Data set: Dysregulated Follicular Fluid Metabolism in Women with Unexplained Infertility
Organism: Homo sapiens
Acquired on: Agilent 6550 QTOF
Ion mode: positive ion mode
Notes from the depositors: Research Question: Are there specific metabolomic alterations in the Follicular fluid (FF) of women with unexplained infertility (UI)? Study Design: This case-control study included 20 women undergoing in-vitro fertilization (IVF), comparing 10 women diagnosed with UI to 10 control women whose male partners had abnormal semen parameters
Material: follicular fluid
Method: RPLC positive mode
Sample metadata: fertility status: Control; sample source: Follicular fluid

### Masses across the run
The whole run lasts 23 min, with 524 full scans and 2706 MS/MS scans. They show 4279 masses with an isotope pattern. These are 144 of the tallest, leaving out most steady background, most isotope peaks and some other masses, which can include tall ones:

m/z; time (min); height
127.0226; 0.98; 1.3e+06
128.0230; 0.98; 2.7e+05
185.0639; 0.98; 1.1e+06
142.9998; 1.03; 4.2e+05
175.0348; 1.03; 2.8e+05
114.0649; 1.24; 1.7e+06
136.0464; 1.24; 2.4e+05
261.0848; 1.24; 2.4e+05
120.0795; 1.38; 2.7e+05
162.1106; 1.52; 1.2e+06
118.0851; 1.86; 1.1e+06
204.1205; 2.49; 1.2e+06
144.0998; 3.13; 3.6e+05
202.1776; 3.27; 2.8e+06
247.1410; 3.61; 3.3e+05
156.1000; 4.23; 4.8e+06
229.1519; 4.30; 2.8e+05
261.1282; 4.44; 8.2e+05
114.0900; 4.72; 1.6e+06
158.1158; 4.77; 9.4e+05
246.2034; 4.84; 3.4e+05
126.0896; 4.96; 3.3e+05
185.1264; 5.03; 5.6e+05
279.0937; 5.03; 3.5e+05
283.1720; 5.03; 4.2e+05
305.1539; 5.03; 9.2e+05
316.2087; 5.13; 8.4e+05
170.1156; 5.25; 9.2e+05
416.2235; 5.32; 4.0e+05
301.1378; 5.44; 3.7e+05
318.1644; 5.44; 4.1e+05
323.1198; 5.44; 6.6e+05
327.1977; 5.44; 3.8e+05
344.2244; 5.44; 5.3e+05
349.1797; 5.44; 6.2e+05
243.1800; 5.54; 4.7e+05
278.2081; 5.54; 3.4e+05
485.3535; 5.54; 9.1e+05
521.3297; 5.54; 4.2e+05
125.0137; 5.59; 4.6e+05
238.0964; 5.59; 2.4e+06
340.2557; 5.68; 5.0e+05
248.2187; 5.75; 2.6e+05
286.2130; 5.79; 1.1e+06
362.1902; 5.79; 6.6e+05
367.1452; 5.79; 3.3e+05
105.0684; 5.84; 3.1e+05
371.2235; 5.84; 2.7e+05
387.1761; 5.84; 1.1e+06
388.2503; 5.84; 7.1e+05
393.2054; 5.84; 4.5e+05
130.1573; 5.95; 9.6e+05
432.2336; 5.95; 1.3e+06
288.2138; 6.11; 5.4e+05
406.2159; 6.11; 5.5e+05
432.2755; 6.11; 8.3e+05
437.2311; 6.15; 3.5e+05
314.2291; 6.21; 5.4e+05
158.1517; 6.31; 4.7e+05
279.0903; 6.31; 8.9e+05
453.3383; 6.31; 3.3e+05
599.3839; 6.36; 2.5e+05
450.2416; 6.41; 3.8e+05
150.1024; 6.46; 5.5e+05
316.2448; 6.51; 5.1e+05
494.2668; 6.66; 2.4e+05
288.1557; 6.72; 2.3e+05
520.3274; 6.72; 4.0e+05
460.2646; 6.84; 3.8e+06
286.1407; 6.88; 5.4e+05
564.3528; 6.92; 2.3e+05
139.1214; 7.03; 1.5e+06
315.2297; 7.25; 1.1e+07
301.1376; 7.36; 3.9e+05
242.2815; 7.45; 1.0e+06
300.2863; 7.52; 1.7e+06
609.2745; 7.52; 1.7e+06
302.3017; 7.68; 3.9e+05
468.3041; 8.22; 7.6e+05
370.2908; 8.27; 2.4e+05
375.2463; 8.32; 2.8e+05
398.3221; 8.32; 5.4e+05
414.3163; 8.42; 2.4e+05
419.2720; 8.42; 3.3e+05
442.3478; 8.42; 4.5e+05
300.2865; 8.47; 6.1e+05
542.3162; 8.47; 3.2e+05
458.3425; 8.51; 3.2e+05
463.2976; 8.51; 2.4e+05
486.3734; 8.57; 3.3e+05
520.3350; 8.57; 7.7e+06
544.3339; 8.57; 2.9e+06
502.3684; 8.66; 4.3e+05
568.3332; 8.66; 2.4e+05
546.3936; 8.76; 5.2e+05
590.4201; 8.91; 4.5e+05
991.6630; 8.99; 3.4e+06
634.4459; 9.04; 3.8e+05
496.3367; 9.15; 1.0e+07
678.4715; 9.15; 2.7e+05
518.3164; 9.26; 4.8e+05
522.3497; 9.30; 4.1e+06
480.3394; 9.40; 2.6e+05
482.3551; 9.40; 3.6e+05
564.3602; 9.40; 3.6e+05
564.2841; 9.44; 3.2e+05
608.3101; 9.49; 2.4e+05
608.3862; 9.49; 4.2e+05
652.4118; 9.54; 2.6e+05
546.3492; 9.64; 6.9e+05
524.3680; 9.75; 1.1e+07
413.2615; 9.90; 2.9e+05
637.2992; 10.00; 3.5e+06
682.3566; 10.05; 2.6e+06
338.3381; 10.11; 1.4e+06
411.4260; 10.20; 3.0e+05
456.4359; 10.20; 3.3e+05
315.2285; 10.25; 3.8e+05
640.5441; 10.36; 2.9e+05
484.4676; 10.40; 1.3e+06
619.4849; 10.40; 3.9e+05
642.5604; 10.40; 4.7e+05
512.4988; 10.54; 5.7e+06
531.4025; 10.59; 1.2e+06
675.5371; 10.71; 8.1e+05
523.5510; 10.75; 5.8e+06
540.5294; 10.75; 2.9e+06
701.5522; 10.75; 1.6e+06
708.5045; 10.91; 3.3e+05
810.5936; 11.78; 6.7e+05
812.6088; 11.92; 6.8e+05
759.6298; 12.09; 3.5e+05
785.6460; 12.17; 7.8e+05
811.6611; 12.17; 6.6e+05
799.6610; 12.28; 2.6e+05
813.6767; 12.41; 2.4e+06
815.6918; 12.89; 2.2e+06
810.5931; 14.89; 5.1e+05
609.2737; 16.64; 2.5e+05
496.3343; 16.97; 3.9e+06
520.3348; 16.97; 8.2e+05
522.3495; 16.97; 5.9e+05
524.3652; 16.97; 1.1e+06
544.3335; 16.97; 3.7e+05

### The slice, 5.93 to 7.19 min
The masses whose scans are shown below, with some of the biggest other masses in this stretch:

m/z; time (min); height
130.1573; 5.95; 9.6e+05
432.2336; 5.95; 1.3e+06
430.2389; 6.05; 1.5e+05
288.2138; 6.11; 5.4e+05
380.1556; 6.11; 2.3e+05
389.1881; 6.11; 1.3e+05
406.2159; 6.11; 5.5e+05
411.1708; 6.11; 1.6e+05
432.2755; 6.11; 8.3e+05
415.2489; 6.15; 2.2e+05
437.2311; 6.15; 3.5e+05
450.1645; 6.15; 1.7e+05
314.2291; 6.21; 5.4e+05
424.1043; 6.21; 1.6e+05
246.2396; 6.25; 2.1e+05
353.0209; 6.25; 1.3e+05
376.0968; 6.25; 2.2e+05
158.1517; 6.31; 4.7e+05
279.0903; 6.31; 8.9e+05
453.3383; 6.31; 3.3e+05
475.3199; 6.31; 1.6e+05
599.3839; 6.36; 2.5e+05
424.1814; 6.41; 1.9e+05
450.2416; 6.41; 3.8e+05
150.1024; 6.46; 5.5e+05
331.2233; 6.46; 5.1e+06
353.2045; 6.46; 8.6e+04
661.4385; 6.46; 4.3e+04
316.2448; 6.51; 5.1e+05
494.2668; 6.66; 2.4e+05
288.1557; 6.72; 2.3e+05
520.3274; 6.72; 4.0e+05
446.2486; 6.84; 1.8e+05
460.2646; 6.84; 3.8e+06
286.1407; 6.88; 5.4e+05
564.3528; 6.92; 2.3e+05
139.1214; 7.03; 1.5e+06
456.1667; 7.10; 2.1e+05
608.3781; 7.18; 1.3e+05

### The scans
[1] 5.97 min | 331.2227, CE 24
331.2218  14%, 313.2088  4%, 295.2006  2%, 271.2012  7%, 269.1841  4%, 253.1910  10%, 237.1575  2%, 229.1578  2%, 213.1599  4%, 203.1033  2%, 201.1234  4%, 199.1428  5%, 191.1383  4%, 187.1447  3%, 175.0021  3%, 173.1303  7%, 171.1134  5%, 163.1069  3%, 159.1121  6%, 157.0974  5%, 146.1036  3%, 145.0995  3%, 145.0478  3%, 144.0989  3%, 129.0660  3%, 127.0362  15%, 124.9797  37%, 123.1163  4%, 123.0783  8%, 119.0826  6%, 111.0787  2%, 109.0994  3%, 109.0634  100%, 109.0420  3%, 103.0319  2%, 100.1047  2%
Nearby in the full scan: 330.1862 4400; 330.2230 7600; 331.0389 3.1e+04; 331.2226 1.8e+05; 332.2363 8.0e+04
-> [M+H]+ of C21H30O3; best candidate, uncertain: hydroxyprogesterone, CC(=O)C1(O)CCC2C3CCC4=CC(=O)CCC4(C)C3CCC21C. Likely class: Steroids and steroid derivatives. This scan alone may not settle the call.
Possible structures for C21H30O3 [M+H]+ (probability):
0.51 hydroxyprogesterone, CC(=O)C1(O)CCC2C3CCC4=CC(=O)CCC4(C)C3CCC21C
0.10 16alpha-hydroxyprogesterone, CC(=O)C1C(O)CC2C3CCC4=CC(=O)CCC4(C)C3CCC21C
0.05 CC(=O)C1CCC2(O)C3CCC4=CC(=O)CCC4(C)C3CCC12C
0.04 CC(=O)C1(O)CC(C)C2C3CCC4=CC(=O)CCC4C3CCC21C
0.03 15beta-Hydroxyprogesterone, CC(=O)C1CC(O)C2C3CCC4=CC(=O)CCC4(C)C3CCC12C
0.27 not listed
Annotated peaks:
m/z 109.0634 C7H9O+
m/z 173.1303 C13H17+
m/z 331.2218 C21H31O3+ precursor

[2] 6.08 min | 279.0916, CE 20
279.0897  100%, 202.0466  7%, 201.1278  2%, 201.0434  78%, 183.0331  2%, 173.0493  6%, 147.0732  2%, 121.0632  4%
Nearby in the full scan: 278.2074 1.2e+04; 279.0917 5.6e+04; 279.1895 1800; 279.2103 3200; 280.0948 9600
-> Tentative composition C18H16OP+. This scan alone may not settle the call.

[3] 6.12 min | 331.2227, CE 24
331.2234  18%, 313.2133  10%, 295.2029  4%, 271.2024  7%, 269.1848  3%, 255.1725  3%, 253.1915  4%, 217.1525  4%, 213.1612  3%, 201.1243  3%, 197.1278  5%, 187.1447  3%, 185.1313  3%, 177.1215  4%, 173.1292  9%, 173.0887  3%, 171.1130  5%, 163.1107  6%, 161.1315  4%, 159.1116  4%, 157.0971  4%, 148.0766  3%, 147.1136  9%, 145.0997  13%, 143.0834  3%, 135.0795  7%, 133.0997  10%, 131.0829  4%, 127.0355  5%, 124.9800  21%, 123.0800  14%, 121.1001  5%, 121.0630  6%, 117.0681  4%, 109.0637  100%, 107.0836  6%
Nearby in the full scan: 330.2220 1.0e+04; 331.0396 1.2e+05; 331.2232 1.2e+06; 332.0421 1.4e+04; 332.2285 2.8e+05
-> [M+H]+ of C21H30O3; best candidate, uncertain: hydroxyprogesterone, CC(=O)C1(O)CCC2C3CCC4=CC(=O)CCC4(C)C3CCC21C. Likely class: Steroids and steroid derivatives.
Possible structures for C21H30O3 [M+H]+ (probability):
0.55 hydroxyprogesterone, CC(=O)C1(O)CCC2C3CCC4=CC(=O)CCC4(C)C3CCC21C
0.11 16alpha-hydroxyprogesterone, CC(=O)C1C(O)CC2C3CCC4=CC(=O)CCC4(C)C3CCC21C
0.05 CC(=O)C1CCC2(O)C3CCC4=CC(=O)CCC4(C)C3CCC12C
0.05 CC(=O)C1(O)CC(C)C2C3CCC4=CC(=O)CCC4C3CCC21C
0.03 15beta-Hydroxyprogesterone, CC(=O)C1CC(O)C2C3CCC4=CC(=O)CCC4(C)C3CCC12C
0.21 not listed
Annotated peaks:
m/z 109.0637 C7H9O+
m/z 117.0681 C9H9+
m/z 121.0630 C8H9O+
m/z 121.1001 C9H13+
m/z 123.0800 C8H11O+
m/z 133.0997 C10H13+
m/z 135.0795 C9H11O+
m/z 145.0997 C11H13+
m/z 161.1315 C12H17+
m/z 163.1107 C11H15O+
m/z 271.2024 C19H27O+ loss of C2H4O2
m/z 295.2029 C21H27O+ loss of 2 H2O
m/z 313.2133 C21H29O2+ loss of H2O
m/z 331.2234 C21H31O3+ precursor

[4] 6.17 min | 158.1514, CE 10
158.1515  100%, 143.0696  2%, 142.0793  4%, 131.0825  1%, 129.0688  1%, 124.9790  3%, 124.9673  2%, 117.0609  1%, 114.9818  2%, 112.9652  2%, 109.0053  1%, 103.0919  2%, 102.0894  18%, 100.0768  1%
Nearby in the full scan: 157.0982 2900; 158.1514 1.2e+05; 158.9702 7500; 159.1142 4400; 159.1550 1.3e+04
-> Losses from the precursor: C4H8 to 102.0894. Formula: undetermined. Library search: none.

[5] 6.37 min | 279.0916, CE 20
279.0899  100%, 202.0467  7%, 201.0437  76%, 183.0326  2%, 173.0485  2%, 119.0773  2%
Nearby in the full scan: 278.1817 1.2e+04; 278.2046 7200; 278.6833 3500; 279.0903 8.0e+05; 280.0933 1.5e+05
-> C18H16OP+; most likely C18H15OP as [M+H]+. No structure assigned. Likely class: Benzene and substituted derivatives. This scan alone may not settle the call.
Possible structures for C18H15OP [M+H]+ (probability):
0.10 Triphenylphosphine oxide, O=P(c1ccccc1)(c1ccccc1)c1ccccc1
0.90 not listed
Annotated peaks:
m/z 201.0437 C12H10OP+ loss of C6H6
m/z 279.0899 C18H16OP+ precursor

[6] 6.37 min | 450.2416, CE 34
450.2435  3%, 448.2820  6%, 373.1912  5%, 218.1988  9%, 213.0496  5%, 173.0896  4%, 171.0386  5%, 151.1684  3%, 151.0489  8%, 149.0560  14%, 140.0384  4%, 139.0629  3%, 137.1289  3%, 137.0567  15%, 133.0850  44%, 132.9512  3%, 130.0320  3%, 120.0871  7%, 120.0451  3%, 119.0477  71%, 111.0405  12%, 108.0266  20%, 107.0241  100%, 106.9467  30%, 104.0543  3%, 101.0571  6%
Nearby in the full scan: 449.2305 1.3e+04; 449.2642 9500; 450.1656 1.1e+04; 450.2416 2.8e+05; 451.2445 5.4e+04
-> Fragments with one fitting formula: 171.0386 C6H7N2O4+, 133.0850 C6H13O3+. Formula: undetermined. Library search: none.

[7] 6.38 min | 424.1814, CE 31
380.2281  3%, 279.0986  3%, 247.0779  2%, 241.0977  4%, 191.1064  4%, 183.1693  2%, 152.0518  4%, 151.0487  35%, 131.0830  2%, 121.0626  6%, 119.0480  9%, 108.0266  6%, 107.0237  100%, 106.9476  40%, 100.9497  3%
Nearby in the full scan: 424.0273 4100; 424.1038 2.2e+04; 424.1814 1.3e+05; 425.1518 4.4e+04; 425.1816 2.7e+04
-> Ranked ion formulas (unconfirmed): C17H35N3O3PS2+ 0.48. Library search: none.

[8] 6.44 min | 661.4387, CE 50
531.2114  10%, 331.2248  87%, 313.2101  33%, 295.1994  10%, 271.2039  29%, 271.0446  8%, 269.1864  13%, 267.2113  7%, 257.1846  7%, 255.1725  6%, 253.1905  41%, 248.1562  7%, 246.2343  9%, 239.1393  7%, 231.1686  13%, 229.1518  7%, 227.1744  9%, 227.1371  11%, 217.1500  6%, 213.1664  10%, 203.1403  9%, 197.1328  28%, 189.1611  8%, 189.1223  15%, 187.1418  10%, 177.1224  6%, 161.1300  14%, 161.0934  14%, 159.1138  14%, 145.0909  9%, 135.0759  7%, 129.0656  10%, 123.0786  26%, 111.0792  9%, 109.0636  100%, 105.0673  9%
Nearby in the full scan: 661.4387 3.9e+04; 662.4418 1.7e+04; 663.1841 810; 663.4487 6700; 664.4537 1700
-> This mass peaks at the same time as that of scan 1, and the two masses fit one molecule, C21H30O3, as [M+H]+ there and [2M+H]+ here. So this ion is probably C42H61O6+.
Annotated peaks:
m/z 109.0636 C7H9O+
m/z 111.0792 C7H11O+
m/z 123.0786 C8H11O+
m/z 189.1611 C14H21+
m/z 203.1403 C14H19O+
m/z 255.1725 C18H23O+
m/z 269.1864 C19H25O+
m/z 271.2039 C19H27O+
m/z 331.2248 C21H31O3+

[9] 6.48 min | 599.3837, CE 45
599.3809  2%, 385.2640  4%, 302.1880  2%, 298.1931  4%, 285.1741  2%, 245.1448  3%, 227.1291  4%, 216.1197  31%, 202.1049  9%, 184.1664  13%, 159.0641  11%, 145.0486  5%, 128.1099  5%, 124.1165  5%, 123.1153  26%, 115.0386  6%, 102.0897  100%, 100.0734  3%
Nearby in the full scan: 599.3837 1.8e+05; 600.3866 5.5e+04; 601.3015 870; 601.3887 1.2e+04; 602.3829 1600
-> Fragments with one fitting formula: 123.1153 C9H15+, 115.0386 C5H7O3+. Ranked ion formulas (unconfirmed): C26H55N4O11+ 0.29. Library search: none.

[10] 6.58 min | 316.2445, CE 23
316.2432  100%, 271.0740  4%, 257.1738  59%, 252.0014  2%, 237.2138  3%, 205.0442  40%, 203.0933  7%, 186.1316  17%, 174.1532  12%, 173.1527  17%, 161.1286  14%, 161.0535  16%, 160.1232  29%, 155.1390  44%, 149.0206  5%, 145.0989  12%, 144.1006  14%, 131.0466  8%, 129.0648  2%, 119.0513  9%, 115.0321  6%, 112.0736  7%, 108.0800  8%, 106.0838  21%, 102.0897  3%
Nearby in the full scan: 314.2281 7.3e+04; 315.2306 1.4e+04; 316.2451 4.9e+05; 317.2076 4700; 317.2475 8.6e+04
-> Fragments with one fitting formula: 108.0800 C7H10N+. Formula: undetermined. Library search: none.

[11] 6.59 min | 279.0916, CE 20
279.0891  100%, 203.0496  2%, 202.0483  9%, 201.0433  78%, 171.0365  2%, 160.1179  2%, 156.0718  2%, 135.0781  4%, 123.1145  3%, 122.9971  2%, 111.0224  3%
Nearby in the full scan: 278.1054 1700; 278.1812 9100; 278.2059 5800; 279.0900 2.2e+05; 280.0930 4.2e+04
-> The ion is C18H16OP+. This scan alone may not settle the call.

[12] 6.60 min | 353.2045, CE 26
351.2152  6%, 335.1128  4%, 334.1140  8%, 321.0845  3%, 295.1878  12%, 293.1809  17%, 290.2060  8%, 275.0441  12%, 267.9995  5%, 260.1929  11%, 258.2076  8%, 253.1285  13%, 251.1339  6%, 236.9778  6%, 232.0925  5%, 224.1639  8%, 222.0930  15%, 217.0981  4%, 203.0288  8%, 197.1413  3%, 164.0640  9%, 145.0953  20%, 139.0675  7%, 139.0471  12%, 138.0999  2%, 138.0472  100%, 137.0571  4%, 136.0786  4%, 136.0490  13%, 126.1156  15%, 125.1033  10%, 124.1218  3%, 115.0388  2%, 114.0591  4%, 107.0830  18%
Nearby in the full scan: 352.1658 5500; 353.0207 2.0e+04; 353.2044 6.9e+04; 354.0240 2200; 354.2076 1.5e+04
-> This mass peaks at the same time as that of scan 1, and together they fit one molecule, C21H30O3, as [M+H]+ there and [M+Na]+ here. The ion is then C21H30NaO3+.

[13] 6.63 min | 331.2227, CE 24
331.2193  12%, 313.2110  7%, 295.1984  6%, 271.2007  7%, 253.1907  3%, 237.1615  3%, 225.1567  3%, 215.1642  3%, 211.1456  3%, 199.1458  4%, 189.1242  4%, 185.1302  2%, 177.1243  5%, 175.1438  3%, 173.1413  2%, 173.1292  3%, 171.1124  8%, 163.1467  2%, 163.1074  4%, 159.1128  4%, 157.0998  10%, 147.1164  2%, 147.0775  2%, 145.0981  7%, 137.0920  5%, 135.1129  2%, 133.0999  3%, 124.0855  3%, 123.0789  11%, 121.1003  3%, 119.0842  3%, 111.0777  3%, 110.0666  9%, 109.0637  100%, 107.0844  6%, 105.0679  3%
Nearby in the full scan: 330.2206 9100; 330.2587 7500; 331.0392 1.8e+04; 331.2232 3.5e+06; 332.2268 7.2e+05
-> Fragments with one fitting formula: 107.0844 C8H11+. Ranked ion formulas (unconfirmed): C19H32NaO3+ 0.29. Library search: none.

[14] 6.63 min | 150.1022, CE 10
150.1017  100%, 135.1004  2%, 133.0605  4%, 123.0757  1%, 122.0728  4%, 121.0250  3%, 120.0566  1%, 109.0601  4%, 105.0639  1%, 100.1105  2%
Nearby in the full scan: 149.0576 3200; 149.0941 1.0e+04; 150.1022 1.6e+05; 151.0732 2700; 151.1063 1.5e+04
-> Fragments with one fitting formula: 100.1105 C6H14N+. Formula: undetermined. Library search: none.

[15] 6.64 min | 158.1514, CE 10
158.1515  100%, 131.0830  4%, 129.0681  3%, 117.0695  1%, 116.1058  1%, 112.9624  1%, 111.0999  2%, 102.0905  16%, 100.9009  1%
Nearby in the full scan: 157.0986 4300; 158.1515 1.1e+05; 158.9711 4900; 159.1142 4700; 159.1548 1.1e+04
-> Formula: undetermined. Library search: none.

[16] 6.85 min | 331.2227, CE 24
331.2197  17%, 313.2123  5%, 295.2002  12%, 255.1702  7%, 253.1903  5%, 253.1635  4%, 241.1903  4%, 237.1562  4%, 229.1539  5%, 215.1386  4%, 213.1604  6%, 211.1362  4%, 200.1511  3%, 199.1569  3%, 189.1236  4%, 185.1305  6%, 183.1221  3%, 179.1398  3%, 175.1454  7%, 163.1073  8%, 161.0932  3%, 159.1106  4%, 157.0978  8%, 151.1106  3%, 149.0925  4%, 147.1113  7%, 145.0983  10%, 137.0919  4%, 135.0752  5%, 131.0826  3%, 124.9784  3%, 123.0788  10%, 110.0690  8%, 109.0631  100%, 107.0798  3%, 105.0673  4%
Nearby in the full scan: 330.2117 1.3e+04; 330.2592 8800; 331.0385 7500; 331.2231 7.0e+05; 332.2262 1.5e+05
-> [M+H]+ of C21H30O3; best candidate, uncertain: hydroxyprogesterone, CC(=O)C1(O)CCC2C3CCC4=CC(=O)CCC4(C)C3CCC21C. Likely class: Steroids and steroid derivatives. This scan alone may not settle the call.
Possible structures for C21H30O3 [M+H]+ (probability):
0.58 hydroxyprogesterone, CC(=O)C1(O)CCC2C3CCC4=CC(=O)CCC4(C)C3CCC21C
0.04 CC(=O)C1(O)CC(C)C2C3CCC4=CC(=O)CCC4C3CCC21C
0.04 CC12CCC(=O)C=C1CCC1C2CCC2(C)C1CCC21OC1(C)O
0.03 16alpha-hydroxyprogesterone, CC(=O)C1C(O)CC2C3CCC4=CC(=O)CCC4(C)C3CCC21C
0.31 not listed
Annotated peaks:
m/z 109.0631 C7H9O+
m/z 123.0788 C8H11O+
m/z 185.1305 C14H17+
m/z 313.2123 C21H29O2+ loss of H2O

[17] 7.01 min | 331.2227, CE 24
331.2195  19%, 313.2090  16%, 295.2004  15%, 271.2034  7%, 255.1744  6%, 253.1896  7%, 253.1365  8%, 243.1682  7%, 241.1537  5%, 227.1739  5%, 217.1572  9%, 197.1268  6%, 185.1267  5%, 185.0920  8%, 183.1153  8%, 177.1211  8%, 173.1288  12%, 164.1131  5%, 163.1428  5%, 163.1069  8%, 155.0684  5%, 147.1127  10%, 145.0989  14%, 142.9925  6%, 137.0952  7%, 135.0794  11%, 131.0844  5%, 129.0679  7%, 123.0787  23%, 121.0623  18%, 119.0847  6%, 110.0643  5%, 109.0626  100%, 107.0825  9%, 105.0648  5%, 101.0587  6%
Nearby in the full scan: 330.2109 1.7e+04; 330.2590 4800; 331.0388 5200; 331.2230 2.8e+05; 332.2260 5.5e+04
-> The ion is C21H31O3+. This scan alone may not settle the call. Much of the strong signal is not assigned to this ion.

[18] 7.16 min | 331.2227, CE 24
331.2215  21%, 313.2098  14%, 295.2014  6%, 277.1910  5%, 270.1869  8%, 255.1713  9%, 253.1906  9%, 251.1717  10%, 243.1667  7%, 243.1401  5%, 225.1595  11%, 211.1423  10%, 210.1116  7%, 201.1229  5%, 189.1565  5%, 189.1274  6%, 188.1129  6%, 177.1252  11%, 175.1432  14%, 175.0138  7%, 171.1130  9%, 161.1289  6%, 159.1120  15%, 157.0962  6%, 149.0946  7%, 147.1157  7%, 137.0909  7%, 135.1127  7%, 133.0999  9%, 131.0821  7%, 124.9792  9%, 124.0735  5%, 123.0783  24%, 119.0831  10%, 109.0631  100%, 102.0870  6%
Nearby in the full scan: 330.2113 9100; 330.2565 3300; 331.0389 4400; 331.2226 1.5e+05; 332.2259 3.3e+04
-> The ion is C21H31O3+. This scan alone may not settle the call.
Possible structures for C21H30O3 [M+H]+ (probability):
0.09 hydroxyprogesterone, CC(=O)C1(O)CCC2C3CCC4=CC(=O)CCC4(C)C3CCC21C
0.07 Trestolone acetate, CC(=O)OC1CCC2C3C(C)CC4=CC(=O)CCC4C3CCC12C
0.05 16alpha-hydroxyprogesterone, CC(=O)C1C(O)CC2C3CCC4=CC(=O)CCC4(C)C3CCC21C
0.04 CC(=O)C1(O)CC(C)C2C3CCC4=CC(=O)CCC4C3CCC21C
0.03 CCC12CCC3C4CCC(=O)C=C4CCC3C1CCC2C(=O)CO
0.72 not listed
Annotated peaks:
m/z 109.0631 C7H9O+
m/z 133.0999 C10H13+
m/z 147.1157 C11H15+
m/z 149.0946 C10H13O+
m/z 177.1252 C12H17O+
m/z 255.1713 C18H23O+ loss of C3H8O2
m/z 331.2215 C21H31O3+ precursor

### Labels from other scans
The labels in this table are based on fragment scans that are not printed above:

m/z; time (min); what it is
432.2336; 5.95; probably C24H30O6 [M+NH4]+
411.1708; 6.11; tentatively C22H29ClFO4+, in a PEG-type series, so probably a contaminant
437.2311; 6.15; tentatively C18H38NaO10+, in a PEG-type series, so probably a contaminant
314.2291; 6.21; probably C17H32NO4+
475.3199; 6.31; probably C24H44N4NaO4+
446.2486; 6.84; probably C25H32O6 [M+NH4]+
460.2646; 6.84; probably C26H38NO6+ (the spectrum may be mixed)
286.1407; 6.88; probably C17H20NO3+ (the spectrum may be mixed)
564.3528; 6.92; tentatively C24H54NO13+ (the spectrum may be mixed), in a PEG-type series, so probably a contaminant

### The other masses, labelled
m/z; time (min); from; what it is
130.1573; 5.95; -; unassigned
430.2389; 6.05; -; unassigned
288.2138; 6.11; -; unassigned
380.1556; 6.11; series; likely a PEG-type polymer or detergent, in a series 44.026 Da apart in neutral mass
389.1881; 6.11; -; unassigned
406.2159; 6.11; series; likely a PEG-type polymer or detergent, in a series 44.026 Da apart in neutral mass
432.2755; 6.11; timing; probably [M+NH4]+ of the molecule that gives 437.2311 (tentatively C18H38O10), in a PEG-type series, so probably a contaminant
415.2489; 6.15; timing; probably [M+H]+ of the molecule that gives 437.2311 (tentatively C18H38O10), in a PEG-type series, so probably a contaminant
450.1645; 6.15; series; likely a PEG-type polymer or detergent, in a series 44.026 Da apart in neutral mass
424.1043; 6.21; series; likely a PEG-type polymer or detergent, in a series 44.026 Da apart in neutral mass
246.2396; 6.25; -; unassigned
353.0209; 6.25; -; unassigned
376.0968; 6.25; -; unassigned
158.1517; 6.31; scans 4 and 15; unassigned
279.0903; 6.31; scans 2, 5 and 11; probably C18H15OP [M+H]+
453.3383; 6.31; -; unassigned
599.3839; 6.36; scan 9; unassigned
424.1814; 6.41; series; likely a PEG-type polymer or detergent, in a series 44.026 Da apart in neutral mass
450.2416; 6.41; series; likely a PEG-type polymer or detergent, in a series 44.026 Da apart in neutral mass
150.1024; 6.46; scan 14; unassigned
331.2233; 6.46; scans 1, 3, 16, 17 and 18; tentatively hydroxyprogesterone, C21H30O3 [M+H]+
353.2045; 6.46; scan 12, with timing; probably [M+Na]+ of the molecule that gives 331.2233 (tentatively hydroxyprogesterone)
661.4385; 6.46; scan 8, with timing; probably [2M+H]+ of the molecule that gives 331.2233 (tentatively hydroxyprogesterone)
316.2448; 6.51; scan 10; unassigned
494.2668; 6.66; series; likely a PEG-type polymer or detergent, in a series 44.026 Da apart in neutral mass
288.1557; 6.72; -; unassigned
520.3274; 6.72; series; likely a PEG-type polymer or detergent, in a series 44.026 Da apart in neutral mass
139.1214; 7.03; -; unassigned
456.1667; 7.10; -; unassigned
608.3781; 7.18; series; likely a PEG-type polymer or detergent, in a series 44.026 Da apart in neutral mass

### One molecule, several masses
- At 6.15 min, 3 masses probably come from one molecule, C18H38O10, in a PEG-type series, so probably a contaminant: 437.2311 [M+Na]+, 415.2489 [M+H]+ and 432.2755 [M+NH4]+.
- At 6.46 min, 3 masses probably come from one molecule, tentatively hydroxyprogesterone (C21H30O3): 331.2233 [M+H]+, 353.2045 [M+Na]+ and 661.4385 [2M+H]+.